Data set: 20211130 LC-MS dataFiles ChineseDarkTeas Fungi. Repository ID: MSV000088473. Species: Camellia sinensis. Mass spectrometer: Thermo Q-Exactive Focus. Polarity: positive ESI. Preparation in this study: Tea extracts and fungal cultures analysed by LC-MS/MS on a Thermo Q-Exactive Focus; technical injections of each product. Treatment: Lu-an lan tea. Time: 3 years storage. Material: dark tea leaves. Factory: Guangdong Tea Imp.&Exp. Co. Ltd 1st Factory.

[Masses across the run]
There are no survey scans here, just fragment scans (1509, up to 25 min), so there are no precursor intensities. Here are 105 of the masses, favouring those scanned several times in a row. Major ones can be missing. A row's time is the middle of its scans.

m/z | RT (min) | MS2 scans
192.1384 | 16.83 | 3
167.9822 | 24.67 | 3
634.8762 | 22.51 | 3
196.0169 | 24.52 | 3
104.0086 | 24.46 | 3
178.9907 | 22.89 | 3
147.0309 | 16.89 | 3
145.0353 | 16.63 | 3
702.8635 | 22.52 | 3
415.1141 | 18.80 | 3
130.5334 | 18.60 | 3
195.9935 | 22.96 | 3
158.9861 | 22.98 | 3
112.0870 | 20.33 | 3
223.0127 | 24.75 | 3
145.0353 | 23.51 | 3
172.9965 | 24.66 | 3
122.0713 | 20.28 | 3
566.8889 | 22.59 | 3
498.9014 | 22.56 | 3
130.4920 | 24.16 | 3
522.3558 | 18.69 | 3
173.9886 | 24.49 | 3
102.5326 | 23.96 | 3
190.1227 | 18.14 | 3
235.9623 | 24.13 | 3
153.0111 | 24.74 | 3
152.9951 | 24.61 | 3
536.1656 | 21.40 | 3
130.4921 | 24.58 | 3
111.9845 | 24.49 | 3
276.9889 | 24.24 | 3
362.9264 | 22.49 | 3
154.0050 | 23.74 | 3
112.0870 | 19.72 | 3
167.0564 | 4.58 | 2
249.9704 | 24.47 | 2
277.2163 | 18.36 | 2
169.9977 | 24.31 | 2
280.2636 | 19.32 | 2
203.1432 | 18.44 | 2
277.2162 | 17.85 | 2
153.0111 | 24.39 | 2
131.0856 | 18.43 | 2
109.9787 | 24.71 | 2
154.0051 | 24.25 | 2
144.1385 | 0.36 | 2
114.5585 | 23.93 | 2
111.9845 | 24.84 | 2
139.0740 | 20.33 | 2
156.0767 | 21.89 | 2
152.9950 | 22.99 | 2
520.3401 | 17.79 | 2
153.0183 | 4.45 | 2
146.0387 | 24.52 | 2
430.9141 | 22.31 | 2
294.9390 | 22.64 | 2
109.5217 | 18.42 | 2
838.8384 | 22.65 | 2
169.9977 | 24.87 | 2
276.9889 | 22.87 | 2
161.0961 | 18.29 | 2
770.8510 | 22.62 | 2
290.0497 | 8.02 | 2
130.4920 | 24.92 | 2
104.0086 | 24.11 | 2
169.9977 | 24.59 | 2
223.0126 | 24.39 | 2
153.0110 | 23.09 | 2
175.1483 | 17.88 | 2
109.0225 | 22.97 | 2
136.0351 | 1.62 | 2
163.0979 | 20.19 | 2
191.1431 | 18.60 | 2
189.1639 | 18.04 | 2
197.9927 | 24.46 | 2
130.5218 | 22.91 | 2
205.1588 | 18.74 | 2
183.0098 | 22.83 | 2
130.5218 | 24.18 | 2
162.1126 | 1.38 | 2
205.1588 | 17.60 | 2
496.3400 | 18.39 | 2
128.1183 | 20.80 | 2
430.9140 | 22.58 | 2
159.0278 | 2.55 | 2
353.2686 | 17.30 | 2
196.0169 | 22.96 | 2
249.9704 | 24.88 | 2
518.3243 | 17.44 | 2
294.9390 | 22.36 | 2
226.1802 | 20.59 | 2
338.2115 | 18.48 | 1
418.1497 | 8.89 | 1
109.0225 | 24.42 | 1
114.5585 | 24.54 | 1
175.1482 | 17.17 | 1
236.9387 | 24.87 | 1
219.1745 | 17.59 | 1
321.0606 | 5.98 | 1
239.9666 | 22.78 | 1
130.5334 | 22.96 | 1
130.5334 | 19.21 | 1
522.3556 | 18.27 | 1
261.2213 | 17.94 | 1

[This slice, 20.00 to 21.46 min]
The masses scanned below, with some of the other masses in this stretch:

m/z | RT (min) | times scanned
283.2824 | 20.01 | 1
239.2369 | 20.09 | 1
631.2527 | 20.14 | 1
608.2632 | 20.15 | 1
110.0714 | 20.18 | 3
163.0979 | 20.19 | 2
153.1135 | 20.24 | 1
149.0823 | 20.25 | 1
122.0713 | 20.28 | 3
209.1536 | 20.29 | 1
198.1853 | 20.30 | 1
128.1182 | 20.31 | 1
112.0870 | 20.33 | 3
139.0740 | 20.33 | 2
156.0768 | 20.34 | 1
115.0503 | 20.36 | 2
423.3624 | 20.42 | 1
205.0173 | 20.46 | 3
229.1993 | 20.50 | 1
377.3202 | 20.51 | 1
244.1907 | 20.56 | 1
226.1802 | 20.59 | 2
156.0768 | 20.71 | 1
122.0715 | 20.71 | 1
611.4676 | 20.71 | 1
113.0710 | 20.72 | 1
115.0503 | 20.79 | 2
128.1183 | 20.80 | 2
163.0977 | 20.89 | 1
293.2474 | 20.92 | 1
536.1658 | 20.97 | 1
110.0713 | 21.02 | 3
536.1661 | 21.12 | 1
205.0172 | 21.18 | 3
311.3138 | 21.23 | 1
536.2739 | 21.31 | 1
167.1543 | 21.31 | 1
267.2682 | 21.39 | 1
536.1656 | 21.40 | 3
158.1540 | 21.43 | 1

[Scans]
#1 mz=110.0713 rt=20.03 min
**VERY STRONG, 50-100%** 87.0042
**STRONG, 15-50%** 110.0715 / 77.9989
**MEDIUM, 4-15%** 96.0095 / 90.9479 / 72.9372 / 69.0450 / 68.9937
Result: The ion is C5H8N3+. This scan alone may not settle the call. Much of the strong signal is not assigned to this ion.

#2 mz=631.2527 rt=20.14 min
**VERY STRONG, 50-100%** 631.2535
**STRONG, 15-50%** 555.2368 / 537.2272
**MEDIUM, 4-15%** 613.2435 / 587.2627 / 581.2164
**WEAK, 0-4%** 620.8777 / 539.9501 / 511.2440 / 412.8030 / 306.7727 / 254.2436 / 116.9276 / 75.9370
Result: Losses from the precursor: H2O to 613.2435, CO2 to 587.2627. Candidate ion formulas, none certain: C28H43N2O12S+ 0.22; C35H36N4NaO6+ 0.12.

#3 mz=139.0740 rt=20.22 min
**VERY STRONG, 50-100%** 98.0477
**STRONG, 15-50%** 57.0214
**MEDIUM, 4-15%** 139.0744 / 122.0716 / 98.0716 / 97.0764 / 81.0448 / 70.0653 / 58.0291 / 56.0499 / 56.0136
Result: Small ions: 122.0716 C6H8N3+, 98.0716 C4H8N3+, 97.0764 C5H9N2+, 81.0448 C4H5N2+, 70.0653 C4H8N+.

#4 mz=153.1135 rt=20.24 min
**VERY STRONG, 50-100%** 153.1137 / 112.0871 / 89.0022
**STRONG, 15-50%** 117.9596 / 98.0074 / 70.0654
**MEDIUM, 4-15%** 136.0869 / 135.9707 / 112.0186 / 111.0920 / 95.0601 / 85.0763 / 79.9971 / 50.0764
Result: The ion is C7H13N4+. This scan alone may not settle the call.

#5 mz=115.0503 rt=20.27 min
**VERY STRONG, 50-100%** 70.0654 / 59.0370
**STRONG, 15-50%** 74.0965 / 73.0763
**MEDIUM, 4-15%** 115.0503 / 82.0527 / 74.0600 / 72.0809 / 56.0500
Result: Tentative composition C4H7N2O2+.

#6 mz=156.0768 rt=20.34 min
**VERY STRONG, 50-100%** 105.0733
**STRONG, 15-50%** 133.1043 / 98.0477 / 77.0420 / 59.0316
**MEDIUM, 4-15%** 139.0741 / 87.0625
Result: Tentative composition C6H10N3O2+. This scan alone may not settle the call. Much of the strong signal is not assigned to this ion.

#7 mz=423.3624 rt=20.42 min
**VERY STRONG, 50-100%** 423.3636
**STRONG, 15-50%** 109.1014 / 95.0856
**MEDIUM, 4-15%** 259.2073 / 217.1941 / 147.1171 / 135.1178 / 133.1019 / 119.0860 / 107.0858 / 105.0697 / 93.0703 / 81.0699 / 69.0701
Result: The ion is C30H47O+.
Fragment ions:
423.3636: C30H47O+ (precursor)
147.1171: C11H15+
135.1178: C10H15+
133.1019: C10H13+
119.0860: C9H11+
109.1014: C8H13+
107.0858: C8H11+
105.0697: C8H9+
95.0856: C7H11+
93.0703: C7H9+
81.0699: C6H9+
69.0701: C5H9+

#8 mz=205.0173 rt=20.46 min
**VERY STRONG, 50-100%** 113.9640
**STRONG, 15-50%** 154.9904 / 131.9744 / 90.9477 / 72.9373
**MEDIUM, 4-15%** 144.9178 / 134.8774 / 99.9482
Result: Likely inorganic or metal-containing ion.

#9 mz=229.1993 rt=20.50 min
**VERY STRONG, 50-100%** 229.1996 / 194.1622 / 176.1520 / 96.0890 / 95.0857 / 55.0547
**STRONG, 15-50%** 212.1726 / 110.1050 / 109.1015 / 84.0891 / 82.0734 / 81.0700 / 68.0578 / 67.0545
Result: Losses from the precursor: NH3 to 212.1726, H2O + NH3 to 194.1622. Small ions: 55.0547 C4H7+.

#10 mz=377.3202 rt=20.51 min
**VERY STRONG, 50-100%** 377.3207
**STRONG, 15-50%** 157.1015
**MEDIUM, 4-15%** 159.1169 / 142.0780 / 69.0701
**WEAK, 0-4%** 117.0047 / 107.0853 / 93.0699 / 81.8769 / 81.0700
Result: Tentative composition C28H41+.
Fragment ions:
377.3207: C28H41+ (precursor)
159.1169: C12H15+
157.1015: C12H13+
142.0780: C11H10+•
107.0853: C8H11+
93.0699: C7H9+
81.0700: C6H9+
69.0701: C5H9+

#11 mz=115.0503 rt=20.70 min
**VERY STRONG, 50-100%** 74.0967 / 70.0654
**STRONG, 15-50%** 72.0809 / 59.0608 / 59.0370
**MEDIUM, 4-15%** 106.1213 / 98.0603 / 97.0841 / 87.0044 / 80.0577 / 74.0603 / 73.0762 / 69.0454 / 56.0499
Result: Tentative composition C4H7N2O2+.

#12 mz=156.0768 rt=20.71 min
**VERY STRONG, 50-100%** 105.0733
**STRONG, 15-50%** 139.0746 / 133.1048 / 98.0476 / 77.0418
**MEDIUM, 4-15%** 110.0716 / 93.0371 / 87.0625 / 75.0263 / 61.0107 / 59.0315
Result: Tentative composition C6H10N3O2+. This scan alone may not settle the call. Much of the strong signal is not assigned to this ion.

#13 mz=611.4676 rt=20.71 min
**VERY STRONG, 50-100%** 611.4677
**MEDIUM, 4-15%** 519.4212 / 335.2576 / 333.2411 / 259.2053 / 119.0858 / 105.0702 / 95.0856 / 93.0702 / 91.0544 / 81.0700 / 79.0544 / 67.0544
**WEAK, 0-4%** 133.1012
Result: Ion C39H63O5+, likely [M+H]+ of C39H62O5; structure open.
Fragment ions:
611.4677: C39H63O5+ (precursor)
519.4212: C36H55O2+ loss of C3H8O3
259.2053: C18H27O+
133.1012: C10H13+
119.0858: C9H11+
105.0702: C8H9+
95.0856: C7H11+
93.0702: C7H9+
91.0544: C7H7+
81.0700: C6H9+
79.0544: C6H7+
67.0544: C5H7+

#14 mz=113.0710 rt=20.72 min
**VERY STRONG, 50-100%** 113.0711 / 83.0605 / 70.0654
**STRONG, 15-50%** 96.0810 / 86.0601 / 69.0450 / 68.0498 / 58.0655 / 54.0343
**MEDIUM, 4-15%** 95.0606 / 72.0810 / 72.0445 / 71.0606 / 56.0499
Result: Ion C5H9N2O+, likely [M+H]+ of C5H8N2O; structure open.
Fragment ions:
113.0711: C5H9N2O+ (precursor)
95.0606: C5H7N2+ loss of H2O
86.0601: C4H8NO+ loss of HCN
83.0605: C4H7N2+ loss of CH2O
72.0445: C3H6NO+ loss of C2H3N
71.0606: C3H7N2+ loss of C2H2O
70.0654: C4H8N+ loss of HNCO
69.0450: C3H5N2+ loss of C2H4O
68.0498: C4H6N+ loss of CH3NO
58.0655: C3H8N+ loss of C2HNO
56.0499: C3H6N+ loss of C2H3NO
54.0343: C3H4N+ loss of C2H5NO

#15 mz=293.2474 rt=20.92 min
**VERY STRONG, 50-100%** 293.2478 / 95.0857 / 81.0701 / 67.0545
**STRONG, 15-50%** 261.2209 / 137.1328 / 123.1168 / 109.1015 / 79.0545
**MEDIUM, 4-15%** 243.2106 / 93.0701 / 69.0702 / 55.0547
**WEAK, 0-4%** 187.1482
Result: Likely the lipid FA 18:3 methyl ester (C19H32O2, [M+H]+).
Fragment ions:
293.2478: C19H33O2+ (precursor)
261.2209: C18H29O+ loss of CH4O
243.2106: C18H27+
137.1328: C10H17+
123.1168: C9H15+
109.1015: C8H13+
95.0857: C7H11+
93.0701: C7H9+
81.0701: C6H9+
79.0545: C6H7+
69.0702: C5H9+
67.0545: C5H7+
55.0547: C4H7+

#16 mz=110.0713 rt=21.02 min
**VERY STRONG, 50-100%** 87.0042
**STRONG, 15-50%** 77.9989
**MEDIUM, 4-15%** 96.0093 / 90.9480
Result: The ion is C5H8N3+. This scan alone may not settle the call. Much of the strong signal is not assigned to this ion.

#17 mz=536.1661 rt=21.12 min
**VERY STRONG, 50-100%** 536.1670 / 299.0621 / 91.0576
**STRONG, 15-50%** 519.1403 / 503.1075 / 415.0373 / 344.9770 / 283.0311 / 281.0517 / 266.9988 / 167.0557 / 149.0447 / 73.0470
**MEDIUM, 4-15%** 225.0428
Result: Losses from the precursor: NH3 to 519.1403. Small ions: 149.0447 C5H9O5+.

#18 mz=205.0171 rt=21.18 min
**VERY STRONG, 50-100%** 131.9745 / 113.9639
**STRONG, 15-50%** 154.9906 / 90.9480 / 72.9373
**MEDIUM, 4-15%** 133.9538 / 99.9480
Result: Likely inorganic or metal-containing ion.

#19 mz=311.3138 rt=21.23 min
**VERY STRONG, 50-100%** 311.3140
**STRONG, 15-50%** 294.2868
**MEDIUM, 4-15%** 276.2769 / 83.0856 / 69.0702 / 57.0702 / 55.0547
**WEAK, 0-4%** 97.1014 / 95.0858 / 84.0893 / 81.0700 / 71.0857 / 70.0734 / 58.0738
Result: Losses from the precursor: NH3 to 294.2868, H2O + NH3 to 276.2769. Small ions: 97.1014 C7H13+, 95.0858 C7H11+, 83.0856 C6H11+, 81.0700 C6H9+, 71.0857 C5H11+, 69.0702 C5H9+, 57.0702 C4H9+, 55.0547 C4H7+.

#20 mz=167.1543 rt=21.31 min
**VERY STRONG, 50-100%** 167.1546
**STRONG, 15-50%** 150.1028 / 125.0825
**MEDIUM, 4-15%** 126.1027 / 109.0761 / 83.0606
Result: The ion is C10H19N2+. This scan alone may not settle the call.

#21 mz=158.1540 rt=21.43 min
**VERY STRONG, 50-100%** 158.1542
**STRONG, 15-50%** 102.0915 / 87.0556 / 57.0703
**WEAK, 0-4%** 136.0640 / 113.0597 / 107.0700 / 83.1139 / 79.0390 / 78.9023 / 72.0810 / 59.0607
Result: Ion C9H20NO+, likely [M+H]+ of C9H19NO; structure open.
Fragment ions:
158.1542: C9H20NO+ (precursor)
102.0915: C5H12NO+ loss of C4H8
72.0810: C4H10N+ loss of C5H10O
57.0703: C4H9+

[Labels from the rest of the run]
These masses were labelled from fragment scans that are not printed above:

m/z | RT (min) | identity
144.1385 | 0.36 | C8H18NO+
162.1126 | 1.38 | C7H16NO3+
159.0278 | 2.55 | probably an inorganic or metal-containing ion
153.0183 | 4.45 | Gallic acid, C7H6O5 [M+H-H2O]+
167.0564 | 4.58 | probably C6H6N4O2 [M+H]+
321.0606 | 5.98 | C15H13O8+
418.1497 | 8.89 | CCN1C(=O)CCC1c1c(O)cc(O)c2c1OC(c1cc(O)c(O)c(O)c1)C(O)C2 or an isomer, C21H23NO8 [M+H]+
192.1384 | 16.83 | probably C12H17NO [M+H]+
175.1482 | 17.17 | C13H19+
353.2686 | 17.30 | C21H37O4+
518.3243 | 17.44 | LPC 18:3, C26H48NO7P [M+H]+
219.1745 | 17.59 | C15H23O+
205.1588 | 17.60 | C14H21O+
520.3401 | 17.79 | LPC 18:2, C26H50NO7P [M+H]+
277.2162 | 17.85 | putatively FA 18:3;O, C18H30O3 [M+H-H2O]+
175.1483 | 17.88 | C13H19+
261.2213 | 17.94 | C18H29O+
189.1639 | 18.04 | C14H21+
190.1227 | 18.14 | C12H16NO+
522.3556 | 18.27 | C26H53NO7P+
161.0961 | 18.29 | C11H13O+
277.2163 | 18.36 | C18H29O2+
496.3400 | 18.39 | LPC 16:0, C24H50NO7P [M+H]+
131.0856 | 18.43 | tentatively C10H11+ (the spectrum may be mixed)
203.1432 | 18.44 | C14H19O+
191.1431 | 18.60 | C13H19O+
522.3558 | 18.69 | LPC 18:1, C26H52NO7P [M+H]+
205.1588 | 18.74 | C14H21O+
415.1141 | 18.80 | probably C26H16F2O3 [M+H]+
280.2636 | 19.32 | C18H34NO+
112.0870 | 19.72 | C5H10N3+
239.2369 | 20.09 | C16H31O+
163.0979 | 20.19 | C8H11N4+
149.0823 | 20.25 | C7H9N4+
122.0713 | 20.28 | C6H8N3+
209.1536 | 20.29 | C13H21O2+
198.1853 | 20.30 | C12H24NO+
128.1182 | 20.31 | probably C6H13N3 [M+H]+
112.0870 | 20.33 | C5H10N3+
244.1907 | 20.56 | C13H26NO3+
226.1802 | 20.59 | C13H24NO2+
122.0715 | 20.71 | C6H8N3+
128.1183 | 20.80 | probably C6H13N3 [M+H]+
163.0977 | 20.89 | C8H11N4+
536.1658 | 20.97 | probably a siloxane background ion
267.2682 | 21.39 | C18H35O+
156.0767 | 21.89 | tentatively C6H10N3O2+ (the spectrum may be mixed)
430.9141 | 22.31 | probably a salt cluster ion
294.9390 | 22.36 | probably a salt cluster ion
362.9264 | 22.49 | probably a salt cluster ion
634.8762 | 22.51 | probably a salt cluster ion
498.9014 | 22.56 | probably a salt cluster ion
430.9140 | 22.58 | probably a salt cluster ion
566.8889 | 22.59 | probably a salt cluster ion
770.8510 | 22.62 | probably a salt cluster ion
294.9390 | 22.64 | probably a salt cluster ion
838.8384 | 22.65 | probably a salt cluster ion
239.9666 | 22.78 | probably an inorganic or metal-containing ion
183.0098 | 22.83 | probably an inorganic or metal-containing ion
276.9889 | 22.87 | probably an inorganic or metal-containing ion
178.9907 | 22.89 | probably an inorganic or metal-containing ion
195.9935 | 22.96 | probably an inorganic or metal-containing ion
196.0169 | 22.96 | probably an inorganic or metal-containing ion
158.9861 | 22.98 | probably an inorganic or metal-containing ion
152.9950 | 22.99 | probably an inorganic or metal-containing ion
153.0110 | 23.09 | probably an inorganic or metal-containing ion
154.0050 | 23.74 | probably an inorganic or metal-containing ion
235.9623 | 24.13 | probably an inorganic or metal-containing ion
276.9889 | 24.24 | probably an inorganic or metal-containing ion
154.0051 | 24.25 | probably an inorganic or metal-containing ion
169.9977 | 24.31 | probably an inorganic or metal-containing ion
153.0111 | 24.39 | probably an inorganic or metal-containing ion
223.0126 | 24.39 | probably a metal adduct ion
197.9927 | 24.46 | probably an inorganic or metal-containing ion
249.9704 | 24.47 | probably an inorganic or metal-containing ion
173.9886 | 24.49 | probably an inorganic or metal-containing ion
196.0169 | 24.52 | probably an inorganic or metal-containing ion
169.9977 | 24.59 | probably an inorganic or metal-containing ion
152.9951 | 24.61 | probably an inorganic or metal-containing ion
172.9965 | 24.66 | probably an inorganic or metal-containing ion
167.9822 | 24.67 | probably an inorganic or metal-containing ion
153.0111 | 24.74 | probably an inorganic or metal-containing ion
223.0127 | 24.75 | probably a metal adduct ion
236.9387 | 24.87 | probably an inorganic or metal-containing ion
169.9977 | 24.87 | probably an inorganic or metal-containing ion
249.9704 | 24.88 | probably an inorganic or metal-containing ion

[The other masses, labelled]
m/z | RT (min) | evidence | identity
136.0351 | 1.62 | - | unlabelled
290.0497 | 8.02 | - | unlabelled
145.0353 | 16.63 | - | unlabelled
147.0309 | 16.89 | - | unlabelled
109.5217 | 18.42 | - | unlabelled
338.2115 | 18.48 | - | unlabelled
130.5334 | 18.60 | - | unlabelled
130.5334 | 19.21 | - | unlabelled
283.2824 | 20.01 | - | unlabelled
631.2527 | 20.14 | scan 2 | unlabelled
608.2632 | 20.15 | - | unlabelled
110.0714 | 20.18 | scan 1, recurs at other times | probably C5H8N3+ (the spectrum may be mixed) (perhaps background, or a peak's tail)
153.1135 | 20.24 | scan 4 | probably C7H13N4+
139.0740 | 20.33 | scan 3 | unlabelled
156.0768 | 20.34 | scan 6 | tentatively C6H10N3O2+ (the spectrum may be mixed)
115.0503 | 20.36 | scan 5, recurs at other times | tentatively C4H7N2O2+ (perhaps background, or a peak's tail)
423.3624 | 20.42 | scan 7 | C30H47O+
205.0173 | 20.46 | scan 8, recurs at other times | probably an inorganic or metal-containing ion (perhaps background, or a peak's tail)
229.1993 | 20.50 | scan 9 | unlabelled
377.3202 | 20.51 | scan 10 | tentatively C28H41+
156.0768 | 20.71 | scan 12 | tentatively C6H10N3O2+ (the spectrum may be mixed)
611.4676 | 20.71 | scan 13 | probably C39H62O5 [M+H]+
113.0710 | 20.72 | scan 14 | probably C5H8N2O [M+H]+
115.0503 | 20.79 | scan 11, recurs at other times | tentatively C4H7N2O2+ (perhaps background, or a peak's tail)
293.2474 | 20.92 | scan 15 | likely FA 18:3 methyl ester, C19H32O2 [M+H]+
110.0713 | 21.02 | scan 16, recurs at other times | probably C5H8N3+ (the spectrum may be mixed) (perhaps background, or a peak's tail)
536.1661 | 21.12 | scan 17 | unlabelled
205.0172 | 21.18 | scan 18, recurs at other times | probably an inorganic or metal-containing ion (perhaps background, or a peak's tail)
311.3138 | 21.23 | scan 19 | unlabelled
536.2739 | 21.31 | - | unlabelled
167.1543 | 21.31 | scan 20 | probably C10H19N2+
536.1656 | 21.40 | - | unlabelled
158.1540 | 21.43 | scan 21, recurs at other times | probably C9H19NO [M+H]+ (perhaps background, or a peak's tail)
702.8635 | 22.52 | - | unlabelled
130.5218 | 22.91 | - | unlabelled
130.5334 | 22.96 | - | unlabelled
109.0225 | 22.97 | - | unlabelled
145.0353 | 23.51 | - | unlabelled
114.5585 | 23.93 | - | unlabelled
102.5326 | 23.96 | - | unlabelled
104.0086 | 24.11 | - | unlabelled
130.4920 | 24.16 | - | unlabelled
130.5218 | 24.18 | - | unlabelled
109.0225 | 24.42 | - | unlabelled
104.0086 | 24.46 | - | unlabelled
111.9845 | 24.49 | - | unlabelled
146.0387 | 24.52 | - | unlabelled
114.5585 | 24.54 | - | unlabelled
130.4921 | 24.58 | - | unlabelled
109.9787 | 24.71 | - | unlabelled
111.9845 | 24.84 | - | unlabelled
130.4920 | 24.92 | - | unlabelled